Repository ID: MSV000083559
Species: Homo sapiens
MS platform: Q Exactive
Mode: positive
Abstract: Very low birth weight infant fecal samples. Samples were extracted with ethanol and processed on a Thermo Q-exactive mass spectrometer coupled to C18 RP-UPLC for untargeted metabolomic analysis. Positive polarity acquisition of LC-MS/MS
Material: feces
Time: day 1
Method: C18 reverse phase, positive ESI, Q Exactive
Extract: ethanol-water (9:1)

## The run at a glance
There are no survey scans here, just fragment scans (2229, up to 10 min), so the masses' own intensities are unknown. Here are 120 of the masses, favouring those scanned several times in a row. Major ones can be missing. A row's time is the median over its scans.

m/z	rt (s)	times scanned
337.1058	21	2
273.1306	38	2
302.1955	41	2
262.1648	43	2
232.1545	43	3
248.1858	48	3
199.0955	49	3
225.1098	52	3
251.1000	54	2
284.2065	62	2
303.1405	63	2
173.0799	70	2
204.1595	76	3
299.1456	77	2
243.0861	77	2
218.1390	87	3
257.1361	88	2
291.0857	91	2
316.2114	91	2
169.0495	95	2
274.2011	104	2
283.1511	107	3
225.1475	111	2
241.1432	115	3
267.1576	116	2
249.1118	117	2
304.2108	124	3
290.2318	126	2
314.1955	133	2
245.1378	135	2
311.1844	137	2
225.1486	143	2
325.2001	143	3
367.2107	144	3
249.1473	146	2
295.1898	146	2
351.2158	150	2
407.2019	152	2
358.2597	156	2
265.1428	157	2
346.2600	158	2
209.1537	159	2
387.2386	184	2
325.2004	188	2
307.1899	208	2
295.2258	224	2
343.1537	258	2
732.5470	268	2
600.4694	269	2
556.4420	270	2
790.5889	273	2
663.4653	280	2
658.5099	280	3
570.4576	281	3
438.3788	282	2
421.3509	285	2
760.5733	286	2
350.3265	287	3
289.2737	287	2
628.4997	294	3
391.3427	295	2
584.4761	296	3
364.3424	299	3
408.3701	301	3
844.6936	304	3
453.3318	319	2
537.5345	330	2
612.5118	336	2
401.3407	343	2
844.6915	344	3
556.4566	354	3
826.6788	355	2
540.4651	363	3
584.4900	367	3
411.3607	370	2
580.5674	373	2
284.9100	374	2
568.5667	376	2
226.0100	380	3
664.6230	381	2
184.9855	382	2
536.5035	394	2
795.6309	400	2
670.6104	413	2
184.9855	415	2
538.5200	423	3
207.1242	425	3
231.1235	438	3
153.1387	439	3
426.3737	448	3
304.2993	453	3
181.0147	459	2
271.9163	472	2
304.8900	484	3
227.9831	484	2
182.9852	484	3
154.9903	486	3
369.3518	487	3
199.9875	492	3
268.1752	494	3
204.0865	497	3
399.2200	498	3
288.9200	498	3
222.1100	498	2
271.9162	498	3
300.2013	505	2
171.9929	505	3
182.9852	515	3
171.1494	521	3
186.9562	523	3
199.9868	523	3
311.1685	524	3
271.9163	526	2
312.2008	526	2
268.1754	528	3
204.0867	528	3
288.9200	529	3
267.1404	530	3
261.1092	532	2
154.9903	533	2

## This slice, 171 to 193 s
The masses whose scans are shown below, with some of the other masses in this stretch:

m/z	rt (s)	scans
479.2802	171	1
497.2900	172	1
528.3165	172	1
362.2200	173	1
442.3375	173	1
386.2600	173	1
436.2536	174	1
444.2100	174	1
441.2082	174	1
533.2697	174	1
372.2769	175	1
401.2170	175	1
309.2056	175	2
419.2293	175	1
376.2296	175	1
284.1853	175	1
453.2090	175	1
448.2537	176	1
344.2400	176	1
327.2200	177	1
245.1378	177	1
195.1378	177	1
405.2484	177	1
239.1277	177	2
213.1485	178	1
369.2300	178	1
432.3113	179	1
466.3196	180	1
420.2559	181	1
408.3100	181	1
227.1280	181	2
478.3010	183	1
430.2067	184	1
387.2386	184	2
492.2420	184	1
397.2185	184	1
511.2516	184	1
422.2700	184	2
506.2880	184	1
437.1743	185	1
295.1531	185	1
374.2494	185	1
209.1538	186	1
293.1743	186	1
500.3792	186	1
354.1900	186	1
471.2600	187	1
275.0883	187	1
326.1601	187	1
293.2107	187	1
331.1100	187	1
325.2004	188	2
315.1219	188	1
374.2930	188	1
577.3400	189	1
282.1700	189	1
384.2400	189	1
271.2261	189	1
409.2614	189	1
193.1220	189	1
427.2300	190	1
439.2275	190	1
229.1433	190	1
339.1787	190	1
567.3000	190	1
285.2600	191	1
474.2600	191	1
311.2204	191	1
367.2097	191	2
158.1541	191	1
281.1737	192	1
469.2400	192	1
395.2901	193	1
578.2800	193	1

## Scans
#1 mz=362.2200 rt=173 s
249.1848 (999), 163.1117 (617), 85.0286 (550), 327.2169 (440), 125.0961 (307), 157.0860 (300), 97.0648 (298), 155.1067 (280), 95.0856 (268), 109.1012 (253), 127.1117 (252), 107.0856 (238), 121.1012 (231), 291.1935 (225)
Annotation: Small ions: 121.1012 C9H13+, 109.1012 C8H13+, 107.0856 C8H11+, 95.0856 C7H11+, 85.0286 C4H5O2+.

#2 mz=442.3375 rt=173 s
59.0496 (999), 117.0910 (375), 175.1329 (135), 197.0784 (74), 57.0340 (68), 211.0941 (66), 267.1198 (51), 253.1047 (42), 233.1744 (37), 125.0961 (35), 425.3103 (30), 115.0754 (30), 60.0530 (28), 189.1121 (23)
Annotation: [M+NH4]+ of C21H44O8, probably PPG (7), CC(O)COC(C)COC(C)COC(C)COC(C)COC(C)COC(C)CO.
Structure candidates for C21H44O8 [M+NH4]+, most likely first:
  PPG (7), CC(O)COC(C)COC(C)COC(C)COC(C)COC(C)COC(C)CO (0.83)
  CC(O)COCC(C)OCC(C)OCC(C)OCC(C)OCC(C)OCC(C)O (0.03)
  not listed (0.14)
Fragment ions:
  m/z 175.1329 C9H19O3+
  m/z 117.0910 C6H13O2+
  m/z 59.0496 C3H7O+
  m/z 57.0340 C3H5O+

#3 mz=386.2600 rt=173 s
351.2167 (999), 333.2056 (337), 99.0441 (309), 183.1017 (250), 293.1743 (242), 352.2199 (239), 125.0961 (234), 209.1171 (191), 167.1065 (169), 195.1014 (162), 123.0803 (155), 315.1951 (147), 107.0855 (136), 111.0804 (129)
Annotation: Small ions: 107.0855 C8H11+.

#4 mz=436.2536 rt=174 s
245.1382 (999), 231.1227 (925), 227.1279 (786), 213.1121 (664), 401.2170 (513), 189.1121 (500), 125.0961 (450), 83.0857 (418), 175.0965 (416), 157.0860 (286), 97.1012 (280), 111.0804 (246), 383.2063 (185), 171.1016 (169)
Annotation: Best ion formula, uncertain: C20H38NO9+.
Fragment ions:
  m/z 401.2170 C20H33O8+ (H2O + NH3 lost)
  m/z 383.2063 C20H31O7+ (2 H2O + NH3 lost)
  m/z 245.1382 C12H21O5+ (C8H17NO4 lost)
  m/z 231.1227 C11H19O5+
  m/z 227.1279 C12H19O4+
  m/z 213.1121 C11H17O4+
  m/z 189.1121 C9H17O4+
  m/z 175.0965 C8H15O4+
  m/z 171.1016 C9H15O3+
  m/z 157.0860 C8H13O3+
  m/z 125.0961 C8H13O+
  m/z 111.0804 C7H11O+
  m/z 97.1012 C7H13+
  m/z 83.0857 C6H11+

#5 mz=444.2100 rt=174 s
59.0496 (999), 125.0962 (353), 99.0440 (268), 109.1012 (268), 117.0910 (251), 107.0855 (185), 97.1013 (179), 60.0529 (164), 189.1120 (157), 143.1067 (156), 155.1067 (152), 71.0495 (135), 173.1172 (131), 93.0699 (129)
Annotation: Small ions: 109.1012 C8H13+, 107.0855 C8H11+, 97.1013 C7H13+, 93.0699 C7H9+, 59.0496 C3H7O+. Ranked ion formulas (unconfirmed): C17H34NO12+ 0.13.

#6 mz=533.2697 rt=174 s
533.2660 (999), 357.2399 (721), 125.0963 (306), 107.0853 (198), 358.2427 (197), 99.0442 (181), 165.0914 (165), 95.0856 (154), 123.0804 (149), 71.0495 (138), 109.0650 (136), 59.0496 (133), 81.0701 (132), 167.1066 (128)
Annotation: Mass differences fit C6H8O6 to 357.2399. Small ions: 107.0853 C8H11+, 95.0856 C7H11+, 81.0701 C6H9+, 59.0496 C3H7O+.

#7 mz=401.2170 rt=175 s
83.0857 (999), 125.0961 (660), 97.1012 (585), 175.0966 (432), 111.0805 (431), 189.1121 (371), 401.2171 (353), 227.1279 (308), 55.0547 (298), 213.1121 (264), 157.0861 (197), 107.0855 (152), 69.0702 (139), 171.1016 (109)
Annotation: Best ion formula, uncertain: C20H33O8+.
Fragment ions:
  m/z 401.2171 C20H33O8+ (precursor)
  m/z 227.1279 C12H19O4+ (C8H14O4 lost)
  m/z 213.1121 C11H17O4+ (C9H16O4 lost)
  m/z 189.1121 C9H17O4+
  m/z 175.0966 C8H15O4+
  m/z 171.1016 C9H15O3+
  m/z 157.0861 C8H13O3+
  m/z 125.0961 C8H13O+
  m/z 111.0805 C7H11O+
  m/z 107.0855 C8H11+
  m/z 97.1012 C7H13+
  m/z 83.0857 C6H11+
  m/z 69.0702 C5H9+
  m/z 55.0547 C4H7+

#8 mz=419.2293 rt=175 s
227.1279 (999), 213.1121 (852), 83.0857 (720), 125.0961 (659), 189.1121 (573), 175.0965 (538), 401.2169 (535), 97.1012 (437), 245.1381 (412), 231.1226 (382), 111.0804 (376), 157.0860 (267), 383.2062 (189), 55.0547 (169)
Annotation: Best ion formula, uncertain: C20H35O9+.
Fragment ions:
  m/z 401.2169 C20H33O8+ (H2O lost)
  m/z 383.2062 C20H31O7+ (2 H2O lost)
  m/z 245.1381 C12H21O5+ (C8H14O4 lost)
  m/z 231.1226 C11H19O5+ (C9H16O4 lost)
  m/z 227.1279 C12H19O4+ (C8H16O5 lost)
  m/z 213.1121 C11H17O4+
  m/z 189.1121 C9H17O4+
  m/z 175.0965 C8H15O4+
  m/z 157.0860 C8H13O3+
  m/z 125.0961 C8H13O+
  m/z 111.0804 C7H11O+
  m/z 97.1012 C7H13+
  m/z 83.0857 C6H11+
  m/z 55.0547 C4H7+

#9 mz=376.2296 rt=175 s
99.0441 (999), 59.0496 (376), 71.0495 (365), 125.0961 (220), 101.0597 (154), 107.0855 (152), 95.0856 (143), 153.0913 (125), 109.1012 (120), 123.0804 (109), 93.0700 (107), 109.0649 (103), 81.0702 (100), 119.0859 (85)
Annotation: Ranked ion formulas (unconfirmed): C16H35NNaO7+ 0.55; C22H34NO2S+ 0.44. If right, neutral C16H35NO7, [M+Na]+. Assuming C16H35NNaO7+: fragment formulas: 153.0913 C9H13O2+, 125.0961 C8H13O+, 123.0804 C8H11O+, 119.0859 C9H11+, 109.1012 C8H13+, 109.0649 C7H9O+, 107.0855 C8H11+, 101.0597 C5H9O2+, 99.0441 C5H7O2+, 95.0856 C7H11+, 93.0700 C7H9+, 81.0702 C6H9+, 71.0495 C4H7O+, 59.0496 C3H7O+.

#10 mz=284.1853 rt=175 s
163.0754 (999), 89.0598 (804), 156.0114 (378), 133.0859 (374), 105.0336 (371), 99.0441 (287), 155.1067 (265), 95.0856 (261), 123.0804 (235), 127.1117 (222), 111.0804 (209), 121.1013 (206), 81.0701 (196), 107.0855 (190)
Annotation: Ion C15H26NO4+, likely [M+NH4]+ of C15H22O4; structure open. A better scan would help confirm this.
Fragment ions:
  m/z 155.1067 C9H15O2+ (C6H11NO2 lost)
  m/z 127.1117 C8H15O+ (C7H11NO3 lost)
  m/z 123.0804 C8H11O+ (C7H15NO3 lost)
  m/z 121.1013 C9H13+ (C6H13NO4 lost)
  m/z 111.0804 C7H11O+ (C8H15NO3 lost)
  m/z 107.0855 C8H11+ (C7H15NO4 lost)
  m/z 105.0336 C7H5O+
  m/z 99.0441 C5H7O2+ (C10H19NO2 lost)
  m/z 95.0856 C7H11+ (C8H15NO4 lost)
  m/z 81.0701 C6H9+

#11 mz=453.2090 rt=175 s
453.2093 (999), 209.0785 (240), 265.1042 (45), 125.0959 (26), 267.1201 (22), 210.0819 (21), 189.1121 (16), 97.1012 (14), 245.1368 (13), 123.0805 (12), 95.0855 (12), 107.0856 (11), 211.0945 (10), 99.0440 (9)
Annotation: Ion C21H34NaO9+, likely [M+Na]+ of C21H34O9; structure open.
Fragment ions:
  m/z 453.2093 C21H34NaO9+ (precursor)
  m/z 267.1201 C12H20NaO5+ (C9H14O4 lost)
  m/z 265.1042 C12H18NaO5+ (C9H16O4 lost)
  m/z 211.0945 C9H16NaO4+
  m/z 209.0785 C9H14NaO4+
  m/z 189.1121 C9H17O4+
  m/z 125.0959 C8H13O+
  m/z 123.0805 C8H11O+
  m/z 107.0856 C8H11+
  m/z 97.1012 C7H13+
  m/z 95.0855 C7H11+

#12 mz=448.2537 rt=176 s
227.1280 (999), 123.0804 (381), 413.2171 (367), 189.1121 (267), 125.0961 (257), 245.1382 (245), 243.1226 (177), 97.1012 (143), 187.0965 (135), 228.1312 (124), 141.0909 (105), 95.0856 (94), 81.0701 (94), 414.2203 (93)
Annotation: Elutes with scan 11, and the two masses fit one molecule, C21H34O9, as [M+Na]+ there and [M+NH4]+ here. So this ion is probably C21H38NO9+.
Fragment ions:
  m/z 413.2171 C21H33O8+ (H2O + NH3 lost)
  m/z 245.1382 C12H21O5+
  m/z 243.1226 C12H19O5+
  m/z 227.1280 C12H19O4+
  m/z 189.1121 C9H17O4+
  m/z 187.0965 C9H15O4+
  m/z 141.0909 C8H13O2+
  m/z 125.0961 C8H13O+
  m/z 123.0804 C8H11O+
  m/z 97.1012 C7H13+
  m/z 95.0856 C7H11+
  m/z 81.0701 C6H9+

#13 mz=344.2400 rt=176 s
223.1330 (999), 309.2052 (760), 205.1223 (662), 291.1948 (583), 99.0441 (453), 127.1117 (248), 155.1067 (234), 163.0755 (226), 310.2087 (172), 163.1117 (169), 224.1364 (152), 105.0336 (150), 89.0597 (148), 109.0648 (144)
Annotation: Small ions: 89.0597 C4H9O2+.

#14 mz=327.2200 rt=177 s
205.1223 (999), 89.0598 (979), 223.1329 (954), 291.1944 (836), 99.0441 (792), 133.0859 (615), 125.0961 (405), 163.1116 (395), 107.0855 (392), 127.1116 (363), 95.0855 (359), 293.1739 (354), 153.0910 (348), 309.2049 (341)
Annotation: Small ions: 107.0855 C8H11+, 95.0855 C7H11+, 89.0598 C4H9O2+. Possible markers: 89.0598 (polyethylene glycol unit).

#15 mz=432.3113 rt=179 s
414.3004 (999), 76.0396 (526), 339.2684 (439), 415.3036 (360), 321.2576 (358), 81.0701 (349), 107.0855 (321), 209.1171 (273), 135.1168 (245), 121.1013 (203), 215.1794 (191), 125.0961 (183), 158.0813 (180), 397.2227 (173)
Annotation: Composition C26H42NO4+; not identified further. Class: Steroids and steroid derivatives.
Fragment ions:
  m/z 414.3004 C26H40NO3+ (H2O lost)
  m/z 339.2684 C24H35O+ (C2H7NO3 lost)
  m/z 321.2576 C24H33+
  m/z 215.1794 C16H23+
  m/z 209.1171 C12H17O3+
  m/z 158.0813 C7H12NO3+
  m/z 135.1168 C10H15+
  m/z 125.0961 C8H13O+
  m/z 121.1013 C9H13+
  m/z 107.0855 C8H11+
  m/z 81.0701 C6H9+
  m/z 76.0396 C2H6NO2+

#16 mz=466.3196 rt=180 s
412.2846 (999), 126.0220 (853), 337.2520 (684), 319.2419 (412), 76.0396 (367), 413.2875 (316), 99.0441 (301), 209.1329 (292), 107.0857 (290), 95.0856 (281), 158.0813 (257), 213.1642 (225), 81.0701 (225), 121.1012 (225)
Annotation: [M+H]+ of C26H43NO6; probably glycocholic acid, CC(CCC(=O)NCC(=O)O)C1CCC2C3C(O)CC4CC(O)CCC4(C)C3CC(O)C12C or a near isomer. Class: Steroids and steroid derivatives. A better scan would help confirm this.
Structure candidates for C26H43NO6 [M+H]+, most likely first:
  glycocholic acid, CC(CCC(=O)NCC(=O)O)C1CCC2C3C(O)CC4CC(O)CCC4(C)C3CC(O)C12C (0.41)
  CC(CCC(=O)NCC(=O)O)C1CCC2C3(O)CCC4CC(O)CCC4(C)C3CC(O)C12C (0.07)
  CC(CCC(=O)NCC(=O)O)C1CCC2C3CC(O)C4C(O)CCCC4(C)C3CC(O)C12C (0.04)
  not listed (0.48)
Fragment ions:
  m/z 412.2846 C26H38NO3+ (3 H2O lost)
  m/z 337.2520 C24H33O+
  m/z 319.2419 C24H31+
  m/z 213.1642 C16H21+
  m/z 209.1329 C16H17+
  m/z 158.0813 C7H12NO3+
  m/z 121.1012 C9H13+
  m/z 107.0857 C8H11+
  m/z 99.0441 C5H7O2+
  m/z 95.0856 C7H11+
  m/z 81.0701 C6H9+
  m/z 76.0396 C2H6NO2+

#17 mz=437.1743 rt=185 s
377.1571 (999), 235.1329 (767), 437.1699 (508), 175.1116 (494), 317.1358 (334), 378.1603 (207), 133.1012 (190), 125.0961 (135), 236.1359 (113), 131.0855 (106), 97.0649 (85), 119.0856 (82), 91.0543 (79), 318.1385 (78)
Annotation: Small ions: 133.1012 C10H13+, 131.0855 C10H11+, 119.0856 C9H11+, 91.0543 C7H7+.

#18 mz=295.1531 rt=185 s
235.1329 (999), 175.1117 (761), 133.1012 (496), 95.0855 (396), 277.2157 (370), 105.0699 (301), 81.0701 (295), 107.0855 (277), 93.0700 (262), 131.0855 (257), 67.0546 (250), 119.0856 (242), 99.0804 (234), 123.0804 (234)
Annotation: Ion C16H23O5+, likely [M+H]+ of C16H22O5; structure open.
Fragment ions:
  m/z 235.1329 C14H19O3+ (C2H4O2 lost)
  m/z 175.1117 C12H15O+ (C4H8O4 lost)
  m/z 133.1012 C10H13+ (C6H10O5 lost)
  m/z 131.0855 C10H11+ (C6H12O5 lost)
  m/z 123.0804 C8H11O+ (C8H12O4 lost)
  m/z 119.0856 C9H11+ (C7H12O5 lost)
  m/z 107.0855 C8H11+ (C8H12O5 lost)
  m/z 105.0699 C8H9+ (C8H14O5 lost)
  m/z 99.0804 C6H11O+ (C10H12O4 lost)
  m/z 95.0855 C7H11+
  m/z 93.0700 C7H9+
  m/z 81.0701 C6H9+
  m/z 67.0546 C5H7+

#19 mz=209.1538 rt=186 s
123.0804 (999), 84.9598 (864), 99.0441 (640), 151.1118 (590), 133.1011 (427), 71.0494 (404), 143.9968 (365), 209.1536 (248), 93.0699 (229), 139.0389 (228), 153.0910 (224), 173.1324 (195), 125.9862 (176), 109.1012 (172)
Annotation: Ion C13H21O2+, likely [M+H]+ of C13H20O2; structure open.
Structure candidates for C13H20O2 [M+H]+, most likely first:
  CC(=O)C=CC12OC1(C)CCCC2(C)C (0.07)
  CC(=O)C=CC1C(C)=CC(O)CC1(C)C (0.06)
  not listed (0.87)
Fragment ions:
  m/z 209.1536 C13H21O2+ (precursor)
  m/z 173.1324 C13H17+ (2 H2O lost)
  m/z 153.0910 C9H13O2+ (C4H8 lost)
  m/z 151.1118 C10H15O+ (C3H6O lost)
  m/z 133.1011 C10H13+ (C3H8O2 lost)
  m/z 123.0804 C8H11O+ (C5H10O lost)
  m/z 109.1012 C8H13+ (C5H8O2 lost)
  m/z 99.0441 C5H7O2+ (C8H14 lost)
  m/z 93.0699 C7H9+ (C6H12O2 lost)
  m/z 71.0494 C4H7O+ (C9H14O lost)

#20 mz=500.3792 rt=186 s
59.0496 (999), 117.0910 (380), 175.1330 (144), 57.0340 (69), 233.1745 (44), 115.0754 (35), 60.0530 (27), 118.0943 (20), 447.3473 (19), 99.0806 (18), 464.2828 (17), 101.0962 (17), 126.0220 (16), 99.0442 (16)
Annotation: [M+NH4]+ of C24H50O9, probably PPG (8), CC(O)COC(C)COC(C)COC(C)COC(C)COC(C)COC(C)COC(C)CO. Class: Organooxygen compounds.
Structure candidates for C24H50O9 [M+NH4]+, most likely first:
  PPG (8), CC(O)COC(C)COC(C)COC(C)COC(C)COC(C)COC(C)COC(C)CO (0.72)
  CC(O)COC(C)COC(C)COC(C)COCC(C)OCC(C)OCC(C)OCC(C)O (0.06)
  not listed (0.22)
Fragment ions:
  m/z 233.1745 C12H25O4+
  m/z 175.1330 C9H19O3+
  m/z 117.0910 C6H13O2+
  m/z 59.0496 C3H7O+
  m/z 57.0340 C3H5O+

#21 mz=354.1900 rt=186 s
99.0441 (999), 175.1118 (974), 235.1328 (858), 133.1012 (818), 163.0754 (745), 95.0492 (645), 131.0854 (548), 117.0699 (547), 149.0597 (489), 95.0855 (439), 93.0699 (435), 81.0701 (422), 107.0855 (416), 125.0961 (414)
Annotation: Best ion formula, uncertain: C16H29NNaO6+. This ion alone may not settle the call.
Fragment ions:
  m/z 235.1328 C14H19O3+
  m/z 175.1118 C12H15O+
  m/z 163.0754 C10H11O2+
  m/z 149.0597 C9H9O2+
  m/z 133.1012 C10H13+
  m/z 131.0854 C10H11+
  m/z 125.0961 C8H13O+
  m/z 117.0699 C9H9+
  m/z 107.0855 C8H11+
  m/z 99.0441 C5H7O2+
  m/z 95.0855 C7H11+
  m/z 95.0492 C6H7O+
  m/z 93.0699 C7H9+
  m/z 81.0701 C6H9+

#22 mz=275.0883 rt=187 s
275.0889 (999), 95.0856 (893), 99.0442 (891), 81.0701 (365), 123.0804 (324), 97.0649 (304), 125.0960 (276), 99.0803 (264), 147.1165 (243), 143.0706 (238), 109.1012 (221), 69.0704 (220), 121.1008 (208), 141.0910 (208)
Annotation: Ion C13H16NaO5+, likely [M+Na]+ of C13H16O5; structure open.
Fragment ions:
  m/z 275.0889 C13H16NaO5+ (precursor)
  m/z 147.1165 C11H15+ (C2HNaO5 lost)
  m/z 143.0706 C7H11O3+ (C6H5NaO2 lost)
  m/z 141.0910 C8H13O2+ (C5H3NaO3 lost)
  m/z 125.0960 C8H13O+ (C5H3NaO4 lost)
  m/z 123.0804 C8H11O+ (C5H5NaO4 lost)
  m/z 121.1008 C9H13+ (C4H3NaO5 lost)
  m/z 109.1012 C8H13+ (C5H3NaO5 lost)
  m/z 99.0803 C6H11O+ (C7H5NaO4 lost)
  m/z 99.0442 C5H7O2+ (C8H9NaO3 lost)
  m/z 97.0649 C6H9O+ (C7H7NaO4 lost)
  m/z 95.0856 C7H11+ (C6H5NaO5 lost)
  m/z 81.0701 C6H9+ (C7H7NaO5 lost)
  m/z 69.0704 C5H9+

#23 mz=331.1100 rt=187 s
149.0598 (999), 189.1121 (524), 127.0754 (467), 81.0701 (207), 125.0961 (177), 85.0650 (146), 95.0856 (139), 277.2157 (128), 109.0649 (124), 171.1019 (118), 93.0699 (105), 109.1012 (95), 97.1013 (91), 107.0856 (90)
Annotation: Ranked ion formulas (unconfirmed): C16H21ClFO4+ 0.66; C18H20O4P+ 0.32. If right, neutral C16H20ClFO4, [M+H]+. Assuming C16H21ClFO4+: assigned product ions: 189.1121 C9H17O4+, 171.1019 C9H15O3+, 127.0754 C7H11O2+, 125.0961 C8H13O+, 109.1012 C8H13+, 97.1013 C7H13+, 95.0856 C7H11+, 85.0650 C5H9O+, 81.0701 C6H9+.

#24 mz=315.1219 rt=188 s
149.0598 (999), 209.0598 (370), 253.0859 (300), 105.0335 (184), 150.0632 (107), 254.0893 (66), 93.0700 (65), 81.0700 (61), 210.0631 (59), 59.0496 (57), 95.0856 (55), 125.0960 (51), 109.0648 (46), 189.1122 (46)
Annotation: Tentatively Diethylene glycol dibenzoate, O=C(OCCOCCOC(=O)c1ccccc1)c1ccccc1 or a related isomer (C18H18O5, [M+H]+).
Fragment ions:
  m/z 253.0859 C16H13O3+ (C2H6O2 lost)
  m/z 209.0598 C14H9O2+ (C4H10O3 lost)
  m/z 149.0598 C9H9O2+ (C9H10O3 lost)
  m/z 125.0960 C8H13O+ (C10H6O4 lost)
  m/z 109.0648 C7H9O+
  m/z 105.0335 C7H5O+
  m/z 95.0856 C7H11+
  m/z 93.0700 C7H9+
  m/z 81.0700 C6H9+
  m/z 59.0496 C3H7O+

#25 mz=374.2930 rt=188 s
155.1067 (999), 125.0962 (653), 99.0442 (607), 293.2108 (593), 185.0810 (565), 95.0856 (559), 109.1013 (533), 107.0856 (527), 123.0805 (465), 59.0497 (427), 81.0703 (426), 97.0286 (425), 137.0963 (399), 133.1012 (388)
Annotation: Best ion formula, uncertain: C20H40NO5+.
Fragment ions:
  m/z 293.2108 C18H29O3+
  m/z 185.0810 C9H13O4+
  m/z 155.1067 C9H15O2+
  m/z 137.0963 C9H13O+
  m/z 133.1012 C10H13+
  m/z 125.0962 C8H13O+
  m/z 123.0805 C8H11O+
  m/z 109.1013 C8H13+
  m/z 107.0856 C8H11+
  m/z 99.0442 C5H7O2+
  m/z 97.0286 C5H5O2+
  m/z 95.0856 C7H11+
  m/z 81.0703 C6H9+
  m/z 59.0497 C3H7O+

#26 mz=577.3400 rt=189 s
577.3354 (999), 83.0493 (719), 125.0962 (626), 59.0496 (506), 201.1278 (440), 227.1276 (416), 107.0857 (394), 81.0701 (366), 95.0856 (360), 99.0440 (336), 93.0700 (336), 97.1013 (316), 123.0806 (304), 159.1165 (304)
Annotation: Best ion formula, uncertain: C32H49O9+. A better scan would help confirm this.
Fragment ions:
  m/z 577.3354 C32H49O9+ (precursor)
  m/z 227.1276 C12H19O4+
  m/z 201.1278 C14H17O+
  m/z 159.1165 C12H15+
  m/z 125.0962 C8H13O+
  m/z 123.0806 C8H11O+
  m/z 107.0857 C8H11+
  m/z 99.0440 C5H7O2+
  m/z 97.1013 C7H13+
  m/z 95.0856 C7H11+
  m/z 93.0700 C7H9+
  m/z 83.0493 C5H7O+
  m/z 81.0701 C6H9+
  m/z 59.0496 C3H7O+

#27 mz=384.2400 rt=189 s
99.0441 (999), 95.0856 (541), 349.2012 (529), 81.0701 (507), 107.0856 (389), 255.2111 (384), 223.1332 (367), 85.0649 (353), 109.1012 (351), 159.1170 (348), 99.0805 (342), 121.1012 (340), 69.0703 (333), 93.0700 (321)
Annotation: Ion C20H34NO6+, likely [M+NH4]+ of C20H30O6; structure open. A better scan would help confirm this.
Fragment ions:
  m/z 349.2012 C20H29O5+ (H2O + NH3 lost)
  m/z 255.2111 C19H27+
  m/z 223.1332 C13H19O3+ (C7H15NO3 lost)
  m/z 159.1170 C12H15+
  m/z 121.1012 C9H13+
  m/z 109.1012 C8H13+
  m/z 107.0856 C8H11+
  m/z 99.0805 C6H11O+
  m/z 99.0441 C5H7O2+
  m/z 95.0856 C7H11+
  m/z 93.0700 C7H9+
  m/z 85.0649 C5H9O+
  m/z 81.0701 C6H9+
  m/z 69.0703 C5H9+

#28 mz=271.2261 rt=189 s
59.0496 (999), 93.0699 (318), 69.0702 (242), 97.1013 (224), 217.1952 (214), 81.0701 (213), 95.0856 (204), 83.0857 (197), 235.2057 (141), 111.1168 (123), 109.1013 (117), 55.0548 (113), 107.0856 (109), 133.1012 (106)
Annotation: Ion C16H31O3+, likely [M+H]+ of C16H30O3; structure open.
Fragment ions:
  m/z 235.2057 C16H27O+ (2 H2O lost)
  m/z 217.1952 C16H25+ (3 H2O lost)
  m/z 133.1012 C10H13+
  m/z 111.1168 C8H15+ (C8H16O3 lost)
  m/z 109.1013 C8H13+ (C8H18O3 lost)
  m/z 107.0856 C8H11+
  m/z 97.1013 C7H13+ (C9H18O3 lost)
  m/z 95.0856 C7H11+ (C9H20O3 lost)
  m/z 93.0699 C7H9+
  m/z 83.0857 C6H11+ (C10H20O3 lost)
  m/z 81.0701 C6H9+ (C10H22O3 lost)
  m/z 69.0702 C5H9+
  m/z 59.0496 C3H7O+
  m/z 55.0548 C4H7+

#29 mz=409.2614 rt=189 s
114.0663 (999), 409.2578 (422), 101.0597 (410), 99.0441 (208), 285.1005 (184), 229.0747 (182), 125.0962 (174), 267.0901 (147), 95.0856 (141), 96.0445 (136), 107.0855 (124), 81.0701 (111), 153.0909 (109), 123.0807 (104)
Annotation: Small ions: 107.0855 C8H11+, 95.0856 C7H11+, 81.0701 C6H9+.

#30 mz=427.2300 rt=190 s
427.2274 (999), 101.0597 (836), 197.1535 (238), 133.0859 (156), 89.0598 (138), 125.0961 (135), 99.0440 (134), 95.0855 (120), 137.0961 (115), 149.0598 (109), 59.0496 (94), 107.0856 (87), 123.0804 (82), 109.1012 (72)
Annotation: Ion C20H36NaO8+, likely [M+Na]+ of C20H36O8; structure open. This ion alone may not settle the call.
Fragment ions:
  m/z 427.2274 C20H36NaO8+ (precursor)
  m/z 197.1535 C12H21O2+
  m/z 149.0598 C9H9O2+
  m/z 137.0961 C9H13O+
  m/z 133.0859 C6H13O3+
  m/z 125.0961 C8H13O+
  m/z 123.0804 C8H11O+
  m/z 109.1012 C8H13+
  m/z 107.0856 C8H11+
  m/z 101.0597 C5H9O2+
  m/z 99.0440 C5H7O2+
  m/z 95.0855 C7H11+
  m/z 89.0598 C4H9O2+
  m/z 59.0496 C3H7O+

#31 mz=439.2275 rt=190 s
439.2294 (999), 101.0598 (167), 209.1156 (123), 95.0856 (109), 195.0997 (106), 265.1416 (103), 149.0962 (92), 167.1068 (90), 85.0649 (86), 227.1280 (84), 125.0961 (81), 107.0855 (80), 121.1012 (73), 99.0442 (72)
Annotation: Ion C21H36NaO8+, likely [M+Na]+ of C21H36O8; structure open. A better scan would help confirm this.
Fragment ions:
  m/z 439.2294 C21H36NaO8+ (precursor)
  m/z 265.1416 C13H22NaO4+ (C8H14O4 lost)
  m/z 227.1280 C12H19O4+
  m/z 209.1156 C10H18NaO3+
  m/z 195.0997 C9H16NaO3+
  m/z 167.1068 C10H15O2+
  m/z 149.0962 C10H13O+
  m/z 125.0961 C8H13O+
  m/z 121.1012 C9H13+
  m/z 107.0855 C8H11+
  m/z 101.0598 C5H9O2+
  m/z 99.0442 C5H7O2+
  m/z 95.0856 C7H11+
  m/z 85.0649 C5H9O+

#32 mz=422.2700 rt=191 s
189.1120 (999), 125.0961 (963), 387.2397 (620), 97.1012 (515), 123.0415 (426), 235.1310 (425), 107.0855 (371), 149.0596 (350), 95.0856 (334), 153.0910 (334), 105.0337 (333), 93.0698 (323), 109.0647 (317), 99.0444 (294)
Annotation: Small ions: 107.0855 C8H11+, 97.1012 C7H13+, 95.0856 C7H11+, 93.0698 C7H9+.

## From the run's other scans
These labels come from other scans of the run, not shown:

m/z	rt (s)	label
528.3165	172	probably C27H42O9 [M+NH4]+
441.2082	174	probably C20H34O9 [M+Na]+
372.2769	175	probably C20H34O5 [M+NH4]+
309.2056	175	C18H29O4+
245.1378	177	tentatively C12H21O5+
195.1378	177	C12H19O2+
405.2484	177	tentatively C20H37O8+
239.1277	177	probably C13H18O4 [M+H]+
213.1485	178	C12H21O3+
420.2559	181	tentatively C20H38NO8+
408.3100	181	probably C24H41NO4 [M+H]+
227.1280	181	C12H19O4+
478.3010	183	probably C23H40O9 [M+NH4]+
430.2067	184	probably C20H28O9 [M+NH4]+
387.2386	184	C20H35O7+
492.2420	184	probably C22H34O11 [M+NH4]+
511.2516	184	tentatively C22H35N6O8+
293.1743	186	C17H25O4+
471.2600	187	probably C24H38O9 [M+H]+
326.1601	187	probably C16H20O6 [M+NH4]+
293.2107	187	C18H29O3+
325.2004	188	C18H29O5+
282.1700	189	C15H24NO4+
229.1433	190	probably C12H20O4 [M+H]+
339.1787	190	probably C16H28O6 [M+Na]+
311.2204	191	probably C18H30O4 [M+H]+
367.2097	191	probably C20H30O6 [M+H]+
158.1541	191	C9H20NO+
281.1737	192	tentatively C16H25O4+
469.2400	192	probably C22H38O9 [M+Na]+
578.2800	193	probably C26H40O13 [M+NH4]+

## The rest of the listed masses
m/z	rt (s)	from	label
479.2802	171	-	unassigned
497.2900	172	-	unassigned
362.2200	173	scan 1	unassigned
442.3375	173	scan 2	likely PPG (7), C21H44O8 [M+NH4]+, usually a lab contaminant
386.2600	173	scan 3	unassigned
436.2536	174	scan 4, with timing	probably [M+NH4]+ of the molecule that gives 441.2082 (C20H34O9)
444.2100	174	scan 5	unassigned
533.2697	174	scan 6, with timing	probably [M+Na]+ of the molecule that gives 528.3165 (C27H42O9)
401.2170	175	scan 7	tentatively C20H33O8+
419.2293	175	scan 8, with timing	probably [M+H]+ of the molecule that gives 441.2082 (C20H34O9)
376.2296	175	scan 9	unassigned
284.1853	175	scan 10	probably C15H22O4 [M+NH4]+
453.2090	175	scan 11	probably C21H34O9 [M+Na]+
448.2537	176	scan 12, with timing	probably [M+NH4]+ of the molecule that gives 453.2090 (C21H34O9)
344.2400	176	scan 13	unassigned
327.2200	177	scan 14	unassigned
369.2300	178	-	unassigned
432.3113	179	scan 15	C26H42NO4+
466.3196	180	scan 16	likely glycocholic acid or an isomer, C26H43NO6 [M+H]+
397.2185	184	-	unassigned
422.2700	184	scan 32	unassigned
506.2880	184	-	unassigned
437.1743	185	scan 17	unassigned
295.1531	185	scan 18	probably C16H22O5 [M+H]+
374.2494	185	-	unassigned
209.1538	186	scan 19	probably C13H20O2 [M+H]+
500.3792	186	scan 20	likely PPG (8), C24H50O9 [M+NH4]+, usually a lab contaminant
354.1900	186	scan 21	tentatively C16H29NNaO6+
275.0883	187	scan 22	probably C13H16O5 [M+Na]+
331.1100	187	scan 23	unassigned
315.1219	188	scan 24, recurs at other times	tentatively Diethylene glycol dibenzoate or an isomer, C18H18O5 [M+H]+, usually a lab contaminant (perhaps background, or a peak's tail)
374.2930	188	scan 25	tentatively C20H40NO5+
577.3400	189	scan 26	tentatively C32H49O9+
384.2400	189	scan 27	probably C20H30O6 [M+NH4]+
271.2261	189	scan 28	probably C16H30O3 [M+H]+
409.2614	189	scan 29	unassigned
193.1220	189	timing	probably [M+H-2H2O]+ of the molecule that gives 229.1433 (C12H20O4)
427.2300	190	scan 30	probably C20H36O8 [M+Na]+
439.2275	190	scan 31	probably C21H36O8 [M+Na]+
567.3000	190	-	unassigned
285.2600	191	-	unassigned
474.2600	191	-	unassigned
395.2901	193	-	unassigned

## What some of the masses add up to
- At 172 s, 2 masses probably come from one molecule, C27H42O9: 528.3165 [M+NH4]+ and 533.2697 [M+Na]+.
- At 174 s, 3 masses probably come from one molecule, C20H34O9: 441.2082 [M+Na]+, 419.2293 [M+H]+ and 436.2536 [M+NH4]+.
- At 175 s, 2 masses probably come from one molecule, C21H34O9: 453.2090 [M+Na]+ and 448.2537 [M+NH4]+.
- At 190 s, 2 masses probably come from one molecule, C12H20O4: 229.1433 [M+H]+ and 193.1220 [M+H-2H2O]+.